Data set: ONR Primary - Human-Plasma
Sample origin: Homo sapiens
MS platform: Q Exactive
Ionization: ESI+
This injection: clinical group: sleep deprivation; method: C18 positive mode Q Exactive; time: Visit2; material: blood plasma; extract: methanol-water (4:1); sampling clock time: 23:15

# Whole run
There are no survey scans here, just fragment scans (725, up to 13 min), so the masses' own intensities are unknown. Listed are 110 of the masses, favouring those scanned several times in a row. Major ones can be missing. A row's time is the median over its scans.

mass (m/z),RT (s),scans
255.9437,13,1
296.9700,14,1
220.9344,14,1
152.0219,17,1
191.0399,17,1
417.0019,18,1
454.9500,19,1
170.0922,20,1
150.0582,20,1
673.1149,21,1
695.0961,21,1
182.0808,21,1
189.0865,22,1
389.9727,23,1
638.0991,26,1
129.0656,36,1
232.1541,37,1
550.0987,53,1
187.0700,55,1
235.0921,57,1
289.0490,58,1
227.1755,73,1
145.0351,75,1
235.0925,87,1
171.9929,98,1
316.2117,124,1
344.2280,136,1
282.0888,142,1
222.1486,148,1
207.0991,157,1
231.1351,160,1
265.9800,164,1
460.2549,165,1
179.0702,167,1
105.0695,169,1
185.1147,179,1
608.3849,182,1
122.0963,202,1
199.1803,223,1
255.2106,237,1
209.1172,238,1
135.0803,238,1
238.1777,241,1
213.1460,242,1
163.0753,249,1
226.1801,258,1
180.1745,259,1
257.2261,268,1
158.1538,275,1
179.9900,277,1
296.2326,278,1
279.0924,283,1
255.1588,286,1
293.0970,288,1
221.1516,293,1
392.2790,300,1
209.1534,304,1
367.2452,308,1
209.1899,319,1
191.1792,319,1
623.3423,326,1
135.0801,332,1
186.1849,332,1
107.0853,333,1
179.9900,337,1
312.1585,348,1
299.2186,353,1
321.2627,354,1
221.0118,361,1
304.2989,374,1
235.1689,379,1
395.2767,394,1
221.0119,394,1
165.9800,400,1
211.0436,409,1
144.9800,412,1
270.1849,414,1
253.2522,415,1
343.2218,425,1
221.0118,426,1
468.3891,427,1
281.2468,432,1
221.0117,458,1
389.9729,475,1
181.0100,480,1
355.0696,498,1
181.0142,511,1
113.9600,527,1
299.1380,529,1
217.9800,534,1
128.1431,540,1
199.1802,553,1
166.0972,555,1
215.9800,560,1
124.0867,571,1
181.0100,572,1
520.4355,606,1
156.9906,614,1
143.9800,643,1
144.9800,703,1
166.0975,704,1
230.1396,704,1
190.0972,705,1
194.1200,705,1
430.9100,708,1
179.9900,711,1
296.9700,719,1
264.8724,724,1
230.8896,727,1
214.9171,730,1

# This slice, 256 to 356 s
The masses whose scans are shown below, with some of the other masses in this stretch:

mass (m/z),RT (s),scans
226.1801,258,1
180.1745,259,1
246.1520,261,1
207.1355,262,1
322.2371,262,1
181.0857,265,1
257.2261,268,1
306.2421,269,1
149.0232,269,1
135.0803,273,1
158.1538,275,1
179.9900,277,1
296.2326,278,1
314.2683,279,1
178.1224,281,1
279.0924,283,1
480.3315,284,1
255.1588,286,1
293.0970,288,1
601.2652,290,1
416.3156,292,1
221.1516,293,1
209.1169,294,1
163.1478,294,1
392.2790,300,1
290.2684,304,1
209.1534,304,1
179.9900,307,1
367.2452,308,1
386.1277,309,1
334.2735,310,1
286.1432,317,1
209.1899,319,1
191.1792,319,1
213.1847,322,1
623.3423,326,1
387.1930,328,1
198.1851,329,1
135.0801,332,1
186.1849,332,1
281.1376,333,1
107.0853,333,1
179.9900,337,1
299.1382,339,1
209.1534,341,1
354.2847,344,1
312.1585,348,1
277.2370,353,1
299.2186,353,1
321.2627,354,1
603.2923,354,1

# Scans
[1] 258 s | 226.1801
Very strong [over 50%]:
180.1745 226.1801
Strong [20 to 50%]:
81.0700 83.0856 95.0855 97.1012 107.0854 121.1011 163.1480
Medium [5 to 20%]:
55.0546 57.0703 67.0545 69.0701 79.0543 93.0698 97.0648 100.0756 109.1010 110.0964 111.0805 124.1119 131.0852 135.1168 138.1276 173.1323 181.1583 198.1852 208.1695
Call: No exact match. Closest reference: FA 13:1;O2 ([M+H-H2O]+ 227.1642), shifted by -0.9840 (+HN -O). Ion formula C13H24NO2+. Likely change: O replaced by NH (such as acid to amide). The formula is firmer than the structure.
Annotated peaks:
  226.1801 C13H24NO2+ precursor
  181.1583 C12H21O+ (loss of CH3NO)
  180.1745 C12H22N+ (loss of CH2O2)
  163.1480 C12H19+ (loss of CH5NO2)
  138.1276 C9H16N+ (loss of C4H8O2)
  135.1168 C10H15+ (loss of C3H9NO2)
  124.1119 C8H14N+ (loss of C5H10O2)
  121.1011 C9H13+ (loss of C4H11NO2)
  111.0805 C7H11O+ (loss of C6H13NO)
  110.0964 C7H12N+ (loss of C6H12O2)
  109.1010 C8H13+ (loss of C5H11NO2)
  107.0854 C8H11+ (loss of C5H13NO2)
  100.0756 C5H10NO+ (loss of C8H14O)
  97.1012 C7H13+ (loss of C6H11NO2)
  97.0648 C6H9O+ (loss of C7H15NO)
  95.0855 C7H11+ (loss of C6H13NO2)
  93.0698 C7H9+ (loss of C6H15NO2)
  83.0856 C6H11+ (loss of C7H13NO2)
  81.0700 C6H9+ (loss of C7H15NO2)
  79.0543 C6H7+ (loss of C7H17NO2)
  69.0701 C5H9+ (loss of C8H15NO2)
  67.0545 C5H7+ (loss of C8H17NO2)
  57.0703 C4H9+ (loss of C9H15NO2)
  55.0546 C4H7+ (loss of C9H17NO2)

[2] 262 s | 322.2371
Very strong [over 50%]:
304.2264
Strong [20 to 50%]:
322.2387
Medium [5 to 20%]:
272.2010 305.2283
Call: Likely formula C19H31NO3 ([M+H]+, ion C19H32NO3+). Confidence 0.99.
Annotated peaks:
  322.2387 C19H32NO3+ precursor
  304.2264 C19H30NO2+ (loss of H2O)
  272.2010 C18H26NO+

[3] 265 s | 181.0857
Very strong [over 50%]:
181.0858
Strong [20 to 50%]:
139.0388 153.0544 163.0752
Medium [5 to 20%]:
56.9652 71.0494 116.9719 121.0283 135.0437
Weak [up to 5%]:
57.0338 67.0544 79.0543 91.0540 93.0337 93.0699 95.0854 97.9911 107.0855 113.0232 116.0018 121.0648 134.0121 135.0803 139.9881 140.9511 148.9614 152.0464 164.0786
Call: Likely formula C10H12O3 ([M+H]+, ion C10H13O3+). Confidence 0.80.
Ranked candidates for C10H12O3 [M+H]+:
  7% 1-(2,4-Dihydroxyphenyl)-1-butanone, CCCC(=O)c1ccc(O)cc1O
  5% 4-hydroxy-6-[(E)-pent-1-enyl]pyran-2-one, CCCC=Cc1cc(O)cc(=O)o1
  88% not listed
Annotated peaks:
  181.0858 C10H13O3+ precursor
  163.0752 C10H11O2+ (loss of H2O)
  153.0544 C8H9O3+ (loss of C2H4)
  139.0388 C7H7O3+ (loss of C3H6)
  135.0803 C9H11O+ (loss of CH2O2)
  135.0437 C8H7O2+ (loss of C2H6O)
  121.0648 C8H9O+ (loss of C2H4O2)
  121.0283 C7H5O2+ (loss of C3H8O)
  113.0232 C5H5O3+ (loss of C5H8)
  107.0855 C8H11+ (loss of C2H2O3)
  95.0854 C7H11+ (loss of C3H2O3)
  93.0699 C7H9+ (loss of C3H4O3)
  93.0337 C6H5O+ (loss of C4H8O2)
  91.0540 C7H7+ (loss of C3H6O3)
  79.0543 C6H7+ (loss of C4H6O3)
  71.0494 C4H7O+ (loss of C6H6O2)
  67.0544 C5H7+ (loss of C5H6O3)
  57.0338 C3H5O+ (loss of C7H8O2)

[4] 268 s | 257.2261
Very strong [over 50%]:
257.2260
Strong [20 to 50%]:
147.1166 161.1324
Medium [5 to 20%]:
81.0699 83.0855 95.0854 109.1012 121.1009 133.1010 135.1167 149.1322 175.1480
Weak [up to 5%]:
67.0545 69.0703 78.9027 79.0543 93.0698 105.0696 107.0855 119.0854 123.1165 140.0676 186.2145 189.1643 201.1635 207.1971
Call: Ion formula C19H29+; adduct and structure open. Confidence 1.00. Likely class: Steroids and steroid derivatives.
Ranked candidates:
  17% Androstane-3,17-diol, CC12CCC3C(CCC4CC(O)CCC43C)C1CCC2O as [M+H-2H2O]+
  9% CC12CCCC1C1CC=C3CC(O)CCC3(C)C1CC2 as [M+H-H2O]+
  9% CC12CCCC=C1CCC1C2CCC2(C)C(O)CCC12 as [M+H-H2O]+
  65% not listed
Annotated peaks:
  257.2260 C19H29+ precursor
  201.1635 C15H21+ (loss of C4H8)
  189.1643 C14H21+ (loss of C5H8)
  175.1480 C13H19+ (loss of C6H10)
  161.1324 C12H17+ (loss of C7H12)
  149.1322 C11H17+ (loss of C8H12)
  147.1166 C11H15+ (loss of C8H14)
  135.1167 C10H15+ (loss of C9H14)
  133.1010 C10H13+ (loss of C9H16)
  123.1165 C9H15+ (loss of C10H14)
  121.1009 C9H13+ (loss of C10H16)
  119.0854 C9H11+ (loss of C10H18)
  109.1012 C8H13+ (loss of C11H16)
  107.0855 C8H11+ (loss of C11H18)
  105.0696 C8H9+ (loss of C11H20)
  95.0854 C7H11+ (loss of C12H18)
  93.0698 C7H9+ (loss of C12H20)
  83.0855 C6H11+ (loss of C13H18)
  81.0699 C6H9+ (loss of C13H20)
  79.0543 C6H7+ (loss of C13H22)
  69.0703 C5H9+ (loss of C14H20)
  67.0545 C5H7+ (loss of C14H22)

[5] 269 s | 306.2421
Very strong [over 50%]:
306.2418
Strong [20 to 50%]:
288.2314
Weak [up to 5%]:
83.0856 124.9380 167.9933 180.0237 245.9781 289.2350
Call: Ion formula C19H32NO2+; adduct and structure open. Confidence 0.99.
Annotated peaks:
  306.2418 C19H32NO2+ precursor
  288.2314 C19H30NO+ (loss of H2O)
  83.0856 C6H11+

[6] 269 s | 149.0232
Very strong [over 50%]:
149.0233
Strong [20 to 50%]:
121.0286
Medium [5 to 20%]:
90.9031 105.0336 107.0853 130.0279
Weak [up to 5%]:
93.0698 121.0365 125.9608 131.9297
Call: Ion formula C8H5O3+; adduct and structure open. Confidence 0.98.
Annotated peaks:
  149.0233 C8H5O3+ precursor
  121.0286 C7H5O2+ (loss of CO)
  105.0336 C7H5O+ (loss of CO2)

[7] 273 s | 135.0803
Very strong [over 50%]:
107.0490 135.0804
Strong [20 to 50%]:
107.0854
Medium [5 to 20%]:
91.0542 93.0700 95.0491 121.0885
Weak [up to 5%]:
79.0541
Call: Ion formula C9H11O+; adduct and structure open. Confidence 1.00.
Annotated peaks:
  135.0804 C9H11O+ precursor
  107.0854 C8H11+ (loss of CO)
  107.0490 C7H7O+ (loss of C2H4)
  95.0491 C6H7O+ (loss of C3H4)
  93.0700 C7H9+ (loss of C2H2O)
  91.0542 C7H7+ (loss of C2H4O)
  79.0541 C6H7+ (loss of C3H4O)

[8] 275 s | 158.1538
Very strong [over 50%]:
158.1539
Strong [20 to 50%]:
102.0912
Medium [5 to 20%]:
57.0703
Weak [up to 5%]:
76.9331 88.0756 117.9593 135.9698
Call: Likely formula C9H19NO ([M+H]+, ion C9H20NO+). Confidence 0.99.
Annotated peaks:
  158.1539 C9H20NO+ precursor
  102.0912 C5H12NO+ (loss of C4H8)
  88.0756 C4H10NO+ (loss of C5H10)
  57.0703 C4H9+ (loss of C5H11NO)

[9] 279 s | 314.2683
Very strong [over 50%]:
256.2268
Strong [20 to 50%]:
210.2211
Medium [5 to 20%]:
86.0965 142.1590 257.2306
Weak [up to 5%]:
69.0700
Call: Ion formula probably C18H36NO3+. Confidence 0.74.
Annotated peaks:
  256.2268 C15H30NO2+ (loss of C3H6O)
  210.2211 C14H28N+ (loss of C4H8O3)
  142.1590 C9H20N+ (loss of C9H16O3)
  86.0965 C5H12N+
  69.0700 C5H9+

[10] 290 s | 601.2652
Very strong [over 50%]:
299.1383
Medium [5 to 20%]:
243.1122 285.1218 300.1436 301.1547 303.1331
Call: Ion formula C33H37N4O7+; adduct and structure open. Confidence 0.95. Likely class: Tetrapyrroles and derivatives.
Annotated peaks:
  303.1331 C16H19N2O4+
  301.1547 C17H21N2O3+
  299.1383 C17H19N2O3+
  243.1122 C14H15N2O2+

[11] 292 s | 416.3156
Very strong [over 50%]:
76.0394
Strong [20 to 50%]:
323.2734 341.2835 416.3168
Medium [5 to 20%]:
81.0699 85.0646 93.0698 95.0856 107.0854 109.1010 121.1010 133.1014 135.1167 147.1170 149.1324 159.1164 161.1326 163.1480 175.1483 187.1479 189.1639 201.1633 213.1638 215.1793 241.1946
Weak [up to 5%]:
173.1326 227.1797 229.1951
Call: Ion formula C26H42NO3+; adduct and structure open. Confidence 1.00. Likely class: Steroids and steroid derivatives.
Annotated peaks:
  416.3168 C26H42NO3+ precursor
  341.2835 C24H37O+ (loss of C2H5NO2)
  323.2734 C24H35+ (loss of C2H7NO3)
  241.1946 C18H25+ (loss of C8H17NO3)
  229.1951 C17H25+ (loss of C9H17NO3)
  227.1797 C17H23+ (loss of C9H19NO3)
  215.1793 C16H23+
  213.1638 C16H21+
  201.1633 C15H21+
  189.1639 C14H21+
  187.1479 C14H19+
  175.1483 C13H19+
  173.1326 C13H17+
  163.1480 C12H19+
  161.1326 C12H17+
  159.1164 C12H15+
  149.1324 C11H17+
  147.1170 C11H15+
  135.1167 C10H15+
  133.1014 C10H13+
  121.1010 C9H13+
  109.1010 C8H13+
  107.0854 C8H11+
  95.0856 C7H11+
  93.0698 C7H9+
  85.0646 C5H9O+
  81.0699 C6H9+
  76.0394 C2H6NO2+

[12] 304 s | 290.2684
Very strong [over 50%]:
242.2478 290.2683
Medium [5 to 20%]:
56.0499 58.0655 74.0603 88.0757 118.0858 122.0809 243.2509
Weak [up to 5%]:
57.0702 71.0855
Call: Likely formula C16H35NO3 ([M+H]+, ion C16H36NO3+). Confidence 0.90. Likely class: Organonitrogen compounds.
Ranked candidates for C16H35NO3 [M+H]+:
  49% N,N-bis(2-hydroxyethyl)dodecan-1-amine oxide, CCCCCCCCCCCC[N+]([O-])(CCO)CCO
  51% not listed
Annotated peaks:
  290.2683 C16H36NO3+ precursor
  242.2478 C15H32NO+ (loss of CH4O2)
  122.0809 C4H12NO3+ (loss of C12H24)
  118.0858 C5H12NO2+ (loss of C11H24O)
  88.0757 C4H10NO+
  74.0603 C3H8NO+
  71.0855 C5H11+
  58.0655 C3H8N+
  57.0702 C4H9+
  56.0499 C3H6N+

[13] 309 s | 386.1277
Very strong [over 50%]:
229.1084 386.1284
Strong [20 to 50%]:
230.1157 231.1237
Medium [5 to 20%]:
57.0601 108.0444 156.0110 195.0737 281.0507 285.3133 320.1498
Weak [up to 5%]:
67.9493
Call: Likely formula C18H19N5O3S ([M+H]+, ion C18H20N5O3S+). Confidence 0.97. Likely class: Benzene and substituted derivatives.
Ranked candidates for C18H19N5O3S [M+H]+:
  11% Nc1ccc(S(=O)(=O)Nc2nc3ccccc3nc2N2CCOCC2)cc1
  89% not listed
Annotated peaks:
  386.1284 C18H20N5O3S+ precursor
  320.1498 C18H18N5O+ (loss of H2O2S)
  231.1237 C12H15N4O+ (loss of C6H5NO2S)
  230.1157 C12H14N4O+•
  229.1084 C12H13N4O+ (loss of C6H7NO2S)
  156.0110 C6H6NO2S+
  108.0444 C6H6NO+

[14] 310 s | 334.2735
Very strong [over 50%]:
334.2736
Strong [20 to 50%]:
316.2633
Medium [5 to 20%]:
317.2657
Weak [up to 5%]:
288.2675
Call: Ion formula C21H36NO2+; adduct and structure open. Confidence 1.00.
Annotated peaks:
  334.2736 C21H36NO2+ precursor
  316.2633 C21H34NO+ (loss of H2O)
  288.2675 C20H34N+ (loss of CH2O2)

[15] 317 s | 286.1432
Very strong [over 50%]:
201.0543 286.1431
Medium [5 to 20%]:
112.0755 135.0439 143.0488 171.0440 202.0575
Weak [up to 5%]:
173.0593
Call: [M+H]+ of Piperine (C17H19NO3); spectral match. C(=O)(C=CC=Cc1ccc2c(c1)OCO2)N1CCCCC1.
Annotated peaks:
  286.1431 C17H20NO3+ precursor
  201.0543 C12H9O3+ (loss of C5H11N)
  173.0593 C11H9O2+ (loss of C6H11NO)
  171.0440 C11H7O2+ (loss of C6H13NO)
  143.0488 C10H7O+ (loss of C7H13NO2)
  135.0439 C8H7O2+ (loss of C9H13NO)
  112.0755 C6H10NO+ (loss of C11H10O2)

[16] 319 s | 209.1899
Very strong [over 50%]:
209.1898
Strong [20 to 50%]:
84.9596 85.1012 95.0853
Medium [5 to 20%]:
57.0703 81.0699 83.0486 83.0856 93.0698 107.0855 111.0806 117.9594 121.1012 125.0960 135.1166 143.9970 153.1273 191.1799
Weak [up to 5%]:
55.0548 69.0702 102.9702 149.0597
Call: Ion formula C14H25O+; adduct and structure open. Confidence 1.00.
Annotated peaks:
  209.1898 C14H25O+ precursor
  191.1799 C14H23+ (loss of H2O)
  153.1273 C10H17O+ (loss of C4H8)
  135.1166 C10H15+ (loss of C4H10O)
  125.0960 C8H13O+ (loss of C6H12)
  121.1012 C9H13+ (loss of C5H12O)
  111.0806 C7H11O+ (loss of C7H14)
  107.0855 C8H11+ (loss of C6H14O)
  95.0853 C7H11+ (loss of C7H14O)
  93.0698 C7H9+ (loss of C7H16O)
  85.1012 C6H13+ (loss of C8H12O)
  83.0856 C6H11+ (loss of C8H14O)
  83.0486 C5H7O+ (loss of C9H18)
  81.0699 C6H9+ (loss of C8H16O)
  69.0702 C5H9+ (loss of C9H16O)
  57.0703 C4H9+ (loss of C10H16O)
  55.0548 C4H7+ (loss of C10H18O)

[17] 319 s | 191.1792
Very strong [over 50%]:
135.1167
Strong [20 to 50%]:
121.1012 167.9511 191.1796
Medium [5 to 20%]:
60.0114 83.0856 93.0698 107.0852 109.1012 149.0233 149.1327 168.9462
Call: Ion formula C14H23+; adduct and structure open. Confidence 1.00.
Ranked candidates for C14H24O [M+H-H2O]+:
  8% CC(C)=CC1(O)C2(C)CCC(C2)C1(C)C
  4% 2-methyl-4-(2,6,6-trimethylcyclohexen-1-yl)but-3-en-2-ol, CC1=C(C=CC(C)(C)O)C(C)(C)CCC1
  3% 1,2,3,3,5,6-hexamethylbicyclo[2.2.2]oct-5-en-2-ol, CC1=C(C)C2(C)CCC1C(C)(C)C2(C)O
  85% not listed
Annotated peaks:
  191.1796 C14H23+ precursor
  149.1327 C11H17+ (loss of C3H6)
  135.1167 C10H15+ (loss of C4H8)
  121.1012 C9H13+ (loss of C5H10)
  109.1012 C8H13+ (loss of C6H10)
  107.0852 C8H11+ (loss of C6H12)
  93.0698 C7H9+ (loss of C7H14)
  83.0856 C6H11+ (loss of C8H12)

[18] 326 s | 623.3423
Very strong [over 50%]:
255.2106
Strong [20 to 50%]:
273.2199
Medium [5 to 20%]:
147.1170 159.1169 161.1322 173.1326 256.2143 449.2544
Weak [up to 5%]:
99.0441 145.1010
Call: Likely formula C33H50O11 ([M+H]+, ion C33H51O11+). Confidence 0.94.
Ranked candidates for C33H50O11 [M+H]+:
  14% CC1C2C(CC3C4CCC5CC(OC6OC(C(=O)O)C(O)C(O)C6O)CCC5(C)C4CCC32C)OC12CCC(C(=O)O)CO2 (in silico)
  86% not listed
Annotated peaks:
  449.2544 C25H37O7+ (loss of C8H14O4)
  273.2199 C19H29O+
  255.2106 C19H27+
  173.1326 C13H17+
  161.1322 C12H17+
  159.1169 C12H15+
  147.1170 C11H15+
  145.1010 C11H13+
  99.0441 C5H7O2+

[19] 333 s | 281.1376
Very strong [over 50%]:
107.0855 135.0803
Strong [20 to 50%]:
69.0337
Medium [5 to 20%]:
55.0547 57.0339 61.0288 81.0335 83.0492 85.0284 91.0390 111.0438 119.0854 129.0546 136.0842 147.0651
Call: Ion formula C15H21O5+; adduct and structure open. Confidence 1.00.
Ranked candidates for C15H22O6 [M+H-H2O]+:
  27% Cc1ccc(C2OC(CO)C(O)C(C(O)CO)O2)cc1C
  9% Cc1ccc(C2OCC(O)C(C(O)C(O)CO)O2)cc1C
  7% Cc1ccc(C2OCC(O)C(C(O)C(O)CO)O2)c(C)c1
  57% not listed
Annotated peaks:
  147.0651 C6H11O4+ (loss of C9H10O)
  135.0803 C9H11O+ (loss of C6H10O4)
  129.0546 C6H9O3+ (loss of C9H12O2)
  119.0854 C9H11+ (loss of C6H10O5)
  111.0438 C6H7O2+ (loss of C9H14O3)
  107.0855 C8H11+ (loss of C7H10O5)
  91.0390 C3H7O3+ (loss of C12H14O2)
  85.0284 C4H5O2+ (loss of C11H16O3)
  83.0492 C5H7O+ (loss of C10H14O4)
  81.0335 C5H5O+
  69.0337 C4H5O+
  61.0288 C2H5O2+
  57.0339 C3H5O+
  55.0547 C4H7+

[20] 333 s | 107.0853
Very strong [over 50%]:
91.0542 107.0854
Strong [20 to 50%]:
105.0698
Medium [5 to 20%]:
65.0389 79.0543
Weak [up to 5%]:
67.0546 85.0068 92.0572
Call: Ion formula C8H11+; adduct and structure open. Confidence 1.00.
Annotated peaks:
  107.0854 C8H11+ precursor
  91.0542 C7H7+ (loss of CH4)
  79.0543 C6H7+ (loss of C2H4)
  67.0546 C5H7+ (loss of C3H4)
  65.0389 C5H5+ (loss of C3H6)

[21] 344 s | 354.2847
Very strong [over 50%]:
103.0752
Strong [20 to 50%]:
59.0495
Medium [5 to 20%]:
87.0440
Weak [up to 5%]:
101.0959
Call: Likely formula C17H36O6 ([M+NH4]+, ion C17H40NO6+). Confidence 0.95. Likely class: Organooxygen compounds.
Ranked candidates for C17H36O6 [M+NH4]+:
  42% CCCCOCCOCCOCOCCOCCOCCCC
  58% not listed
Annotated peaks:
  103.0752 C5H11O2+
  101.0959 C6H13O+
  87.0440 C4H7O2+
  59.0495 C3H7O+

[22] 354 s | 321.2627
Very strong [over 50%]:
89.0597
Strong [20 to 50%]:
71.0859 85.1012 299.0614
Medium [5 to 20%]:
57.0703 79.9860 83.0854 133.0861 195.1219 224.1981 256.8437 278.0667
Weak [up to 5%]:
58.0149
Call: Likely formula C17H36O5 ([M+H]+, ion C17H37O5+). Confidence 0.97.
Annotated peaks:
  195.1219 C8H19O5+ (loss of C9H18)
  85.1012 C6H13+
  83.0854 C6H11+
  71.0859 C5H11+
  57.0703 C4H9+

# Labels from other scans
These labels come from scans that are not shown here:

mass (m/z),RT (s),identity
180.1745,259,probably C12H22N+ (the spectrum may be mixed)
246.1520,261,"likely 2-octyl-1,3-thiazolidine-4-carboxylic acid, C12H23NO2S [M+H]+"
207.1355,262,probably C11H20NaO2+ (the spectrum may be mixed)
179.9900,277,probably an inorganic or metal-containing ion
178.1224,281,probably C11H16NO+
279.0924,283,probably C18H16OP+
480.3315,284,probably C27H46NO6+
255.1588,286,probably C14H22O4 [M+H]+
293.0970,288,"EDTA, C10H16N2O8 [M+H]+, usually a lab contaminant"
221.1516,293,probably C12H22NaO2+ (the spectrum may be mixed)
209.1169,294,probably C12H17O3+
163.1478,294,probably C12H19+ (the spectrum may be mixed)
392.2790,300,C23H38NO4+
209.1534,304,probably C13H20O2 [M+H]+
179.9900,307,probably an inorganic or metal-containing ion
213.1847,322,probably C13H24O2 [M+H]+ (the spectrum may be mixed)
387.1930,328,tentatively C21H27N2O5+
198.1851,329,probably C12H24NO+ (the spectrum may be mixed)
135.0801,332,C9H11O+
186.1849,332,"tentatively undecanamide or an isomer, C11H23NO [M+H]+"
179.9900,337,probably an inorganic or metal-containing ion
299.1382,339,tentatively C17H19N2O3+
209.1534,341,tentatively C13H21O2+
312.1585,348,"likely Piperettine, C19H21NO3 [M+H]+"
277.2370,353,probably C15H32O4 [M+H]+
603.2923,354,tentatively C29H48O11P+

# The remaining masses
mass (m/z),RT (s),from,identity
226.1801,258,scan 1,C13H24NO2+
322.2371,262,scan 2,probably C19H31NO3 [M+H]+
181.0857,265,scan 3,probably C10H12O3 [M+H]+
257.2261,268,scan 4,C19H29+
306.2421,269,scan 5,C19H32NO2+
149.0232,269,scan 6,C8H5O3+
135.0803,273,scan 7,C9H11O+
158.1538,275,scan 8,probably C9H19NO [M+H]+
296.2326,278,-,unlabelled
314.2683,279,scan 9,tentatively C18H36NO3+
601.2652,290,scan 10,C33H37N4O7+
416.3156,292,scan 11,C26H42NO3+
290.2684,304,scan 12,probably C16H35NO3 [M+H]+
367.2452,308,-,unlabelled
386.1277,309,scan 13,probably C18H19N5O3S [M+H]+
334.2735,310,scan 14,C21H36NO2+
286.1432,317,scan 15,"putatively Piperine, C17H19NO3 [M+H]+"
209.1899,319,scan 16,C14H25O+
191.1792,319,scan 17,C14H23+
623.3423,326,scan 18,probably C33H50O11 [M+H]+
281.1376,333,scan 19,C15H21O5+
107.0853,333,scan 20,C8H11+
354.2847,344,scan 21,probably C17H36O6 [M+NH4]+
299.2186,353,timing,probably [M+Na]+ of the molecule that gives 277.2370 (C15H32O4)
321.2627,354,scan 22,probably C17H36O5 [M+H]+

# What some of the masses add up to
- At 353 s, 2 masses probably come from one molecule, C15H32O4: 277.2370 [M+H]+ and 299.2186 [M+Na]+.